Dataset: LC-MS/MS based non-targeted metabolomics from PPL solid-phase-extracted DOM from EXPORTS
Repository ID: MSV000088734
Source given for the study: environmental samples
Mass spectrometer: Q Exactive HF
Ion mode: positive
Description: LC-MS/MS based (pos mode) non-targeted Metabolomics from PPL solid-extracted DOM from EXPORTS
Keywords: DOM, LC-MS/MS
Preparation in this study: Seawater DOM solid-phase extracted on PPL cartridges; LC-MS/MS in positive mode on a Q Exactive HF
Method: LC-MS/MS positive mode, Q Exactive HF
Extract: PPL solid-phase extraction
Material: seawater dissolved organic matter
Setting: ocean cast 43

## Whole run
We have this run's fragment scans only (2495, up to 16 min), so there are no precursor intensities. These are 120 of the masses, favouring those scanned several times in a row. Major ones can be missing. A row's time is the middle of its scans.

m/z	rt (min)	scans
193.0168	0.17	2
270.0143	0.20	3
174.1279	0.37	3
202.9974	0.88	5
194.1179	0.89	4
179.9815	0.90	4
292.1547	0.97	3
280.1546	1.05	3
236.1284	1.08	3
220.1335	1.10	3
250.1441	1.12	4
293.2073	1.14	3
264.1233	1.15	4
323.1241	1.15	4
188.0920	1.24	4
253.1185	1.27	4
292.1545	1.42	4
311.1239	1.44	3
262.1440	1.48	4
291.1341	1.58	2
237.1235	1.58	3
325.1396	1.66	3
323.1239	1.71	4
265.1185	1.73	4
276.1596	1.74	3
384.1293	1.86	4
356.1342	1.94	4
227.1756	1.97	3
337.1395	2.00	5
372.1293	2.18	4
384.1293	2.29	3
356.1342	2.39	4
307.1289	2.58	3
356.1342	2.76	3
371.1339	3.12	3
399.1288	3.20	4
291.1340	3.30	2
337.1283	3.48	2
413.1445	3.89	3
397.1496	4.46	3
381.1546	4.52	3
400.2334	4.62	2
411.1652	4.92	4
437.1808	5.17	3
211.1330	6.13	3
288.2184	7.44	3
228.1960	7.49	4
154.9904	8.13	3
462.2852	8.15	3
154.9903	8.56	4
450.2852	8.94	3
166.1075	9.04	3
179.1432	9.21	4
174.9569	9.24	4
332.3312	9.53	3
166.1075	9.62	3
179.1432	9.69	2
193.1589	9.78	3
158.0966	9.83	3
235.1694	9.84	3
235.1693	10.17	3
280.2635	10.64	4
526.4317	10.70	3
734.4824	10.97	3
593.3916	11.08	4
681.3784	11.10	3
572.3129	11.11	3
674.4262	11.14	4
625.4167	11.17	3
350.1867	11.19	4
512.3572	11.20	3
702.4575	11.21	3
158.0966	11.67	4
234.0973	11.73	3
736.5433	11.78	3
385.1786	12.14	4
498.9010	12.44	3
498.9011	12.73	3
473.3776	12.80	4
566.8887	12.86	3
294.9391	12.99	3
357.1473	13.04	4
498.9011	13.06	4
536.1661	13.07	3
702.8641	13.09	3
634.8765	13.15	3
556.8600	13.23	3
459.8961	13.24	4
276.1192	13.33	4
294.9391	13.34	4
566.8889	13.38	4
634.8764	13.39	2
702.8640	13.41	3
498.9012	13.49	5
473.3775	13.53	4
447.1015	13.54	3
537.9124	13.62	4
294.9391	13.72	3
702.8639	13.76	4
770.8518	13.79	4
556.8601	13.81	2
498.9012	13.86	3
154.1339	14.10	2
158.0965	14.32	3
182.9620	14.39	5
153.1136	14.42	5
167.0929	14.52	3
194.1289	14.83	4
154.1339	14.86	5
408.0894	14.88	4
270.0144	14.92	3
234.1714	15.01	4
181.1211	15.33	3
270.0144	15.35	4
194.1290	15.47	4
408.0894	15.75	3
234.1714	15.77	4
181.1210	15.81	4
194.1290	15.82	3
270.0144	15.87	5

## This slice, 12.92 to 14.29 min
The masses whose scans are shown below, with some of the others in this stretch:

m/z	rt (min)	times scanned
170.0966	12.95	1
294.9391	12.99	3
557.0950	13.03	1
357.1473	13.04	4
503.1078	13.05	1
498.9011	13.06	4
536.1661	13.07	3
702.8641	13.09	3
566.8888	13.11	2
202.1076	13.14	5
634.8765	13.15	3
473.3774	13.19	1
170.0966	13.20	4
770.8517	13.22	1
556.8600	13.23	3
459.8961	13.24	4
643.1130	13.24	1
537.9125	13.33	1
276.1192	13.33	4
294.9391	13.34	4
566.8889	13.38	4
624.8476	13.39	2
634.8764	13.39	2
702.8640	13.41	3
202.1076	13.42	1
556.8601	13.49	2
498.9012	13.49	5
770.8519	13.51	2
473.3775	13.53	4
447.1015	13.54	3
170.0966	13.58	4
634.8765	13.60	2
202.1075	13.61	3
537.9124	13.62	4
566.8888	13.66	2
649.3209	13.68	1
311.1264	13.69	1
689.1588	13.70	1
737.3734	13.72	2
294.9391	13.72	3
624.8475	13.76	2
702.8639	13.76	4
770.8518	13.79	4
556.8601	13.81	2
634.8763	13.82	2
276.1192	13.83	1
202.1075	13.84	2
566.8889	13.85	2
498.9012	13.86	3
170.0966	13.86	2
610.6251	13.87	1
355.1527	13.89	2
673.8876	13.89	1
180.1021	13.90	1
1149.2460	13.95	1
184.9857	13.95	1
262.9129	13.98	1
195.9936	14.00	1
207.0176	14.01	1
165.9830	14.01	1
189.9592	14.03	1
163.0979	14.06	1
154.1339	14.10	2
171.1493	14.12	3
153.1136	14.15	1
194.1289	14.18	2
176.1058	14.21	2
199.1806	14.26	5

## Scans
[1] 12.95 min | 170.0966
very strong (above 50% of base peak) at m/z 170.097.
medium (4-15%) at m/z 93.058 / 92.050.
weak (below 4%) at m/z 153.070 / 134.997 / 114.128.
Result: The ion is C12H12N+. (p = 1.00). Likely class: Benzene and substituted derivatives.
Annotated peaks:
- m/z 92.050 C6H6N+ loss of C6H6
- m/z 93.058 C6H7N+•
- m/z 153.070 C12H9+ loss of NH3
- m/z 170.097 C12H12N+ (precursor)

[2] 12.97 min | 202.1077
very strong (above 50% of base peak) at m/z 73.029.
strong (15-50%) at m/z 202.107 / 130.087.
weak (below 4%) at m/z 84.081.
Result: The ion is C9H16NO4+. (p = 0.99). Likely class: Carboxylic acids and derivatives.
Annotated peaks:
- m/z 73.029 C3H5O2+
- m/z 130.087 C6H12NO2+ loss of C3H4O2
- m/z 202.107 C9H16NO4+ (precursor)

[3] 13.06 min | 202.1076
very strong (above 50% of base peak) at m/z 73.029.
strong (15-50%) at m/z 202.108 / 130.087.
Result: The ion is C9H16NO4+. (p = 0.99). Likely class: Carboxylic acids and derivatives.
Annotated peaks:
- m/z 73.029 C3H5O2+
- m/z 130.087 C6H12NO2+ loss of C3H4O2
- m/z 202.108 C9H16NO4+ (precursor)

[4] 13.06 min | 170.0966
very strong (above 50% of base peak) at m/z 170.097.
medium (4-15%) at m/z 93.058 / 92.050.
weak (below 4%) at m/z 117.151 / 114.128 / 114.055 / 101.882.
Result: The ion is C12H12N+. (p = 1.00). Likely class: Benzene and substituted derivatives.
Annotated peaks:
- m/z 92.050 C6H6N+ loss of C6H6
- m/z 93.058 C6H7N+•
- m/z 170.097 C12H12N+ (precursor)

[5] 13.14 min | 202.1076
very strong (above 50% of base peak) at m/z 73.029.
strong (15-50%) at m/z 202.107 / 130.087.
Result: The ion is C9H16NO4+. (p = 0.99). Likely class: Carboxylic acids and derivatives.
Annotated peaks:
- m/z 73.029 C3H5O2+
- m/z 130.087 C6H12NO2+ loss of C3H4O2
- m/z 202.107 C9H16NO4+ (precursor)

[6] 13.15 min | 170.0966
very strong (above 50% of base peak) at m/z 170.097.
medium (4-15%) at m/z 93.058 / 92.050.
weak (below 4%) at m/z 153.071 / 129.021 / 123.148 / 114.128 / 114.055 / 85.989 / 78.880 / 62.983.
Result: The ion is C12H12N+. (p = 1.00). Likely class: Benzene and substituted derivatives.
Annotated peaks:
- m/z 92.050 C6H6N+ loss of C6H6
- m/z 93.058 C6H7N+•
- m/z 153.071 C12H9+ loss of NH3
- m/z 170.097 C12H12N+ (precursor)

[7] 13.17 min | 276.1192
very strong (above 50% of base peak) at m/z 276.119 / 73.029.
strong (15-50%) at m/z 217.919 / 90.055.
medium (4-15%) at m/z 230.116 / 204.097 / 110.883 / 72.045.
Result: The ion is C10H18N3O6+. (p = 0.96).
Annotated peaks:
- m/z 72.045 C3H6NO+
- m/z 73.029 C3H5O2+
- m/z 90.055 C3H8NO2+
- m/z 276.119 C10H18N3O6+ (precursor)

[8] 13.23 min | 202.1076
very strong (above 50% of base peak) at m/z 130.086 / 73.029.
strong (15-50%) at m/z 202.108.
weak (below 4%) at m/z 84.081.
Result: The ion is C9H16NO4+. (p = 0.99). Likely class: Carboxylic acids and derivatives.
Annotated peaks:
- m/z 73.029 C3H5O2+
- m/z 130.086 C6H12NO2+ loss of C3H4O2
- m/z 202.108 C9H16NO4+ (precursor)

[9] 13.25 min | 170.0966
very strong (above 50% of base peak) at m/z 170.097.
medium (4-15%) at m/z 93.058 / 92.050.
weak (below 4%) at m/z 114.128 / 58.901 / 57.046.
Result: The ion is C12H12N+. (p = 1.00). Likely class: Benzene and substituted derivatives.
Annotated peaks:
- m/z 92.050 C6H6N+ loss of C6H6
- m/z 93.058 C6H7N+•
- m/z 170.097 C12H12N+ (precursor)

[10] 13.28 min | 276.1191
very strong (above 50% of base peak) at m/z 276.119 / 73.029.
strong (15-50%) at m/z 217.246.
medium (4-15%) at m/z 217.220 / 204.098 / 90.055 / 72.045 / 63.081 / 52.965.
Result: The ion is C10H18N3O6+. (p = 0.96).
Annotated peaks:
- m/z 72.045 C3H6NO+
- m/z 73.029 C3H5O2+
- m/z 90.055 C3H8NO2+
- m/z 204.098 C7H14N3O4+ loss of C3H4O2
- m/z 276.119 C10H18N3O6+ (precursor)

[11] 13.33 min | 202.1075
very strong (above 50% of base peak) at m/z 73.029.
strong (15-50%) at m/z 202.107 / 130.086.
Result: The ion is C9H16NO4+. (p = 0.99). Likely class: Carboxylic acids and derivatives.
Annotated peaks:
- m/z 73.029 C3H5O2+
- m/z 130.086 C6H12NO2+ loss of C3H4O2
- m/z 202.107 C9H16NO4+ (precursor)

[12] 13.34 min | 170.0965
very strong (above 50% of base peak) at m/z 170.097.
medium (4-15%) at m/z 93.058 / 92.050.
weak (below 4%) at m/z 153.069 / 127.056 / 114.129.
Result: The ion is C12H12N+. (p = 1.00). Likely class: Benzene and substituted derivatives.
Annotated peaks:
- m/z 92.050 C6H6N+ loss of C6H6
- m/z 93.058 C6H7N+•
- m/z 170.097 C12H12N+ (precursor)

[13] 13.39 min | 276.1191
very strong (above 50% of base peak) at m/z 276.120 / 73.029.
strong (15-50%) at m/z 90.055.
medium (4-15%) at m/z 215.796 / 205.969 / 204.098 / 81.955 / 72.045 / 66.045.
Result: The ion is C10H18N3O6+. (p = 0.96).
Annotated peaks:
- m/z 72.045 C3H6NO+
- m/z 73.029 C3H5O2+
- m/z 90.055 C3H8NO2+
- m/z 204.098 C7H14N3O4+ loss of C3H4O2
- m/z 276.120 C10H18N3O6+ (precursor)

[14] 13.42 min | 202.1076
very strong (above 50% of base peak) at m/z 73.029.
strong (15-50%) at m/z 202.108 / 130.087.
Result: The ion is C9H16NO4+. (p = 0.99). Likely class: Carboxylic acids and derivatives.
Annotated peaks:
- m/z 73.029 C3H5O2+
- m/z 130.087 C6H12NO2+ loss of C3H4O2
- m/z 202.108 C9H16NO4+ (precursor)

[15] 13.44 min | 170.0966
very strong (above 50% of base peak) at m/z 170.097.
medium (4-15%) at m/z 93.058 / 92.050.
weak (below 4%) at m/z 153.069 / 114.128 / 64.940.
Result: The ion is C12H12N+. (p = 1.00). Likely class: Benzene and substituted derivatives.
Annotated peaks:
- m/z 92.050 C6H6N+ loss of C6H6
- m/z 93.058 C6H7N+•
- m/z 170.097 C12H12N+ (precursor)

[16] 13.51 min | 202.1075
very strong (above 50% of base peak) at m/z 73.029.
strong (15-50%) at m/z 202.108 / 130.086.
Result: The ion is C9H16NO4+. (p = 0.99). Likely class: Carboxylic acids and derivatives.
Annotated peaks:
- m/z 73.029 C3H5O2+
- m/z 130.086 C6H12NO2+ loss of C3H4O2
- m/z 202.108 C9H16NO4+ (precursor)

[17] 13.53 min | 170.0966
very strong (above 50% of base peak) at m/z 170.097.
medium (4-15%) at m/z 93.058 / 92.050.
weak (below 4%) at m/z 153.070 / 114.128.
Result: The ion is C12H12N+. (p = 1.00). Likely class: Benzene and substituted derivatives.
Annotated peaks:
- m/z 92.050 C6H6N+ loss of C6H6
- m/z 93.058 C6H7N+•
- m/z 153.070 C12H9+ loss of NH3
- m/z 170.097 C12H12N+ (precursor)

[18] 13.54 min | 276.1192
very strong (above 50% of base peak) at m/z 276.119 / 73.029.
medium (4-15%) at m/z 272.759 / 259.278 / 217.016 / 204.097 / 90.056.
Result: The ion is C10H18N3O6+. (p = 0.96).
Annotated peaks:
- m/z 73.029 C3H5O2+
- m/z 90.056 C3H8NO2+
- m/z 276.119 C10H18N3O6+ (precursor)

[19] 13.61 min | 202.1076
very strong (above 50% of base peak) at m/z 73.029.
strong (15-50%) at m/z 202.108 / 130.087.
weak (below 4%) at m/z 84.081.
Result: The ion is C9H16NO4+. (p = 0.99). Likely class: Carboxylic acids and derivatives.
Annotated peaks:
- m/z 73.029 C3H5O2+
- m/z 130.087 C6H12NO2+ loss of C3H4O2
- m/z 202.108 C9H16NO4+ (precursor)

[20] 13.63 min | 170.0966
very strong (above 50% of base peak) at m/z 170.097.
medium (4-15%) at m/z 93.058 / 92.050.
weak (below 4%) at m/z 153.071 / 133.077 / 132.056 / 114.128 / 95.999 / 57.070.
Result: The ion is C12H12N+. (p = 1.00). Likely class: Benzene and substituted derivatives.
Annotated peaks:
- m/z 92.050 C6H6N+ loss of C6H6
- m/z 93.058 C6H7N+•
- m/z 153.071 C12H9+ loss of NH3
- m/z 170.097 C12H12N+ (precursor)

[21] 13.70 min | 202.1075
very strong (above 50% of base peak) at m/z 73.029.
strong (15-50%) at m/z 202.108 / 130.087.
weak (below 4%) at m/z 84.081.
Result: The ion is C9H16NO4+. (p = 0.99). Likely class: Carboxylic acids and derivatives.
Annotated peaks:
- m/z 73.029 C3H5O2+
- m/z 130.087 C6H12NO2+ loss of C3H4O2
- m/z 202.108 C9H16NO4+ (precursor)

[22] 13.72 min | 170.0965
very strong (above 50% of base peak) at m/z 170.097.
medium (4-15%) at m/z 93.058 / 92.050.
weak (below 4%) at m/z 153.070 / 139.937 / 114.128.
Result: The ion is C12H12N+. (p = 1.00). Likely class: Benzene and substituted derivatives.
Annotated peaks:
- m/z 92.050 C6H6N+ loss of C6H6
- m/z 93.058 C6H7N+•
- m/z 153.070 C12H9+ loss of NH3
- m/z 170.097 C12H12N+ (precursor)

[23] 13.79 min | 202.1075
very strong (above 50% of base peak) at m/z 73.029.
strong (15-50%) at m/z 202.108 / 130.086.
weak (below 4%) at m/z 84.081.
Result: The ion is C9H16NO4+. (p = 0.99). Likely class: Carboxylic acids and derivatives.
Annotated peaks:
- m/z 73.029 C3H5O2+
- m/z 130.086 C6H12NO2+ loss of C3H4O2
- m/z 202.108 C9H16NO4+ (precursor)

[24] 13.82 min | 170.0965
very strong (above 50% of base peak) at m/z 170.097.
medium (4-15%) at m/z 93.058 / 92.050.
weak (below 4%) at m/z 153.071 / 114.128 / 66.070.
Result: The ion is C12H12N+. (p = 1.00). Likely class: Benzene and substituted derivatives.
Annotated peaks:
- m/z 92.050 C6H6N+ loss of C6H6
- m/z 93.058 C6H7N+•
- m/z 153.071 C12H9+ loss of NH3
- m/z 170.097 C12H12N+ (precursor)

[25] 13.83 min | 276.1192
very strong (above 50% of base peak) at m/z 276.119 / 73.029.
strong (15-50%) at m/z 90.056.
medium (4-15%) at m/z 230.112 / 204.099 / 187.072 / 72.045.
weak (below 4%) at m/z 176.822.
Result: The ion is C10H18N3O6+. (p = 0.96).
Annotated peaks:
- m/z 72.045 C3H6NO+
- m/z 73.029 C3H5O2+
- m/z 90.056 C3H8NO2+
- m/z 187.072 C7H11N2O4+ loss of C3H7NO2
- m/z 204.099 C7H14N3O4+ loss of C3H4O2
- m/z 276.119 C10H18N3O6+ (precursor)

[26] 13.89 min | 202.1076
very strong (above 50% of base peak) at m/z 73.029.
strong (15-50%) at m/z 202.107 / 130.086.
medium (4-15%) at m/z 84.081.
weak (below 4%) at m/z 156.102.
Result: The ion is C9H16NO4+. (p = 0.99). Likely class: Carboxylic acids and derivatives.
Annotated peaks:
- m/z 73.029 C3H5O2+
- m/z 84.081 C5H10N+
- m/z 130.086 C6H12NO2+ loss of C3H4O2
- m/z 202.107 C9H16NO4+ (precursor)

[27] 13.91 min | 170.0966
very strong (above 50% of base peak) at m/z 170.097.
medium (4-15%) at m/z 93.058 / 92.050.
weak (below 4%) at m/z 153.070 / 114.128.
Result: The ion is C12H12N+. (p = 1.00). Likely class: Benzene and substituted derivatives.
Annotated peaks:
- m/z 92.050 C6H6N+ loss of C6H6
- m/z 93.058 C6H7N+•
- m/z 153.070 C12H9+ loss of NH3
- m/z 170.097 C12H12N+ (precursor)

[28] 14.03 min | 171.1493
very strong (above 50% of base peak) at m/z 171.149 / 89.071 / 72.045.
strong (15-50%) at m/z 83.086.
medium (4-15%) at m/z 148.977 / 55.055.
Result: C9H19N2O+; most likely C9H18N2O as [M+H]+. No structure assigned. (p = 0.91).
Candidates for C9H18N2O [M+H]+, with the chance of each:
- 3-Cyclohexyl-1,1-dimethylurea, CN(C)C(=O)NC1CCCCC1 (14%)
- something else (86%)
Annotated peaks:
- m/z 55.055 C4H7+
- m/z 72.045 C3H6NO+ loss of C6H13N
- m/z 83.086 C6H11+ loss of C3H8N2O
- m/z 89.071 C3H9N2O+ loss of C6H10
- m/z 171.149 C9H19N2O+ (precursor)

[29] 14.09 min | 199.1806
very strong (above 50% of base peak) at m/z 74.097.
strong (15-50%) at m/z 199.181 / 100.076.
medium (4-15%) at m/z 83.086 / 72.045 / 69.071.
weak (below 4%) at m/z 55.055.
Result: C11H23N2O+; most likely C11H22N2O as [M+H]+. No structure assigned. (p = 0.96). Likely class: Organic carbonic acids and derivatives.
Candidates for C11H22N2O [M+H]+, with the chance of each:
- 3-cyclohexyl-1,1-diethylurea, CCN(CC)C(=O)NC1CCCCC1 (20%)
- something else (80%)
Annotated peaks:
- m/z 69.071 C5H9+
- m/z 72.045 C3H6NO+
- m/z 74.097 C4H12N+
- m/z 83.086 C6H11+
- m/z 100.076 C5H10NO+ loss of C6H13N
- m/z 199.181 C11H23N2O+ (precursor)

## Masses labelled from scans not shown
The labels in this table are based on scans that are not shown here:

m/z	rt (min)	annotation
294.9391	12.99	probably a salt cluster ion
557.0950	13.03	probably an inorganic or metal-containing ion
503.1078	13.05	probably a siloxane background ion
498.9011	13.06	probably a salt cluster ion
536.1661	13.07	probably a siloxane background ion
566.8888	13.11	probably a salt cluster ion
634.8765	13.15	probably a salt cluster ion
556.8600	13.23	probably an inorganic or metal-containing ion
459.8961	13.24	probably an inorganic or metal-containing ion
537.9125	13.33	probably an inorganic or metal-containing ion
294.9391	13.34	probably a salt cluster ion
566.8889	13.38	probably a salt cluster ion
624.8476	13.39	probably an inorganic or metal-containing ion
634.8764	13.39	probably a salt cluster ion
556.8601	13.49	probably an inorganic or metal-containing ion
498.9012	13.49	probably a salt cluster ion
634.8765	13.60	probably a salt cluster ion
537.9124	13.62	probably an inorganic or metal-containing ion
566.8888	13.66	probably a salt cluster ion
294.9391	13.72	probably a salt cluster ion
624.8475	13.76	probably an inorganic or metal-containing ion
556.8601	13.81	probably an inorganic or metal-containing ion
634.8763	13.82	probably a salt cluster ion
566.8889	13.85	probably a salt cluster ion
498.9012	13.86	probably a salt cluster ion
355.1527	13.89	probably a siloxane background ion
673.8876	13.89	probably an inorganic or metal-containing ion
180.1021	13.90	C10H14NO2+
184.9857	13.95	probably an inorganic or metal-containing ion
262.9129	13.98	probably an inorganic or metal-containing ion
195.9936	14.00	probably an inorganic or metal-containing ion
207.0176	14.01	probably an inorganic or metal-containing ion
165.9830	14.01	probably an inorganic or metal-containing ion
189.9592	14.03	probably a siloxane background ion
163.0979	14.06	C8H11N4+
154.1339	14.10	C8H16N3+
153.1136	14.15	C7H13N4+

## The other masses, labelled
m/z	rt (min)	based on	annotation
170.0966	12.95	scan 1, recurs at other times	C12H12N+ (perhaps background, or a peak's tail)
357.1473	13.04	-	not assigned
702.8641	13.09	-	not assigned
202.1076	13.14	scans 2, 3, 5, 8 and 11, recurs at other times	C9H16NO4+ (perhaps background, or a peak's tail)
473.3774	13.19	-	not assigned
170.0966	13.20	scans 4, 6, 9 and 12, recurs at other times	C12H12N+ (perhaps background, or a peak's tail)
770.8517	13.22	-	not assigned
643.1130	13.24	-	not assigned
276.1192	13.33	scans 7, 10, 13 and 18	C10H18N3O6+
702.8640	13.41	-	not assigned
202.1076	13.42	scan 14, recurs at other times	C9H16NO4+ (perhaps background, or a peak's tail)
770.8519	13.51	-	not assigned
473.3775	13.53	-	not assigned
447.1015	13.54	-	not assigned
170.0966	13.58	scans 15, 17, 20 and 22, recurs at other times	C12H12N+ (perhaps background, or a peak's tail)
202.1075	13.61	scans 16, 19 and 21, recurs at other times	C9H16NO4+ (perhaps background, or a peak's tail)
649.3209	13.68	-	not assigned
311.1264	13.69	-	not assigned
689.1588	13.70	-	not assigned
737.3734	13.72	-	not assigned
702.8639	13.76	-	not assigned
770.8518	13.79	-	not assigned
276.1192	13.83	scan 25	C10H18N3O6+
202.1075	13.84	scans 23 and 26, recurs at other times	C9H16NO4+ (perhaps background, or a peak's tail)
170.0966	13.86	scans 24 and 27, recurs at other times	C12H12N+ (perhaps background, or a peak's tail)
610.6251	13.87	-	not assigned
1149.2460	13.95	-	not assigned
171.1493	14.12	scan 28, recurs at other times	probably C9H18N2O [M+H]+ (perhaps background, or a peak's tail)
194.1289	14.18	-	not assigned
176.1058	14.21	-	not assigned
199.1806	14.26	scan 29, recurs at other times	probably C11H22N2O [M+H]+ (perhaps background, or a peak's tail)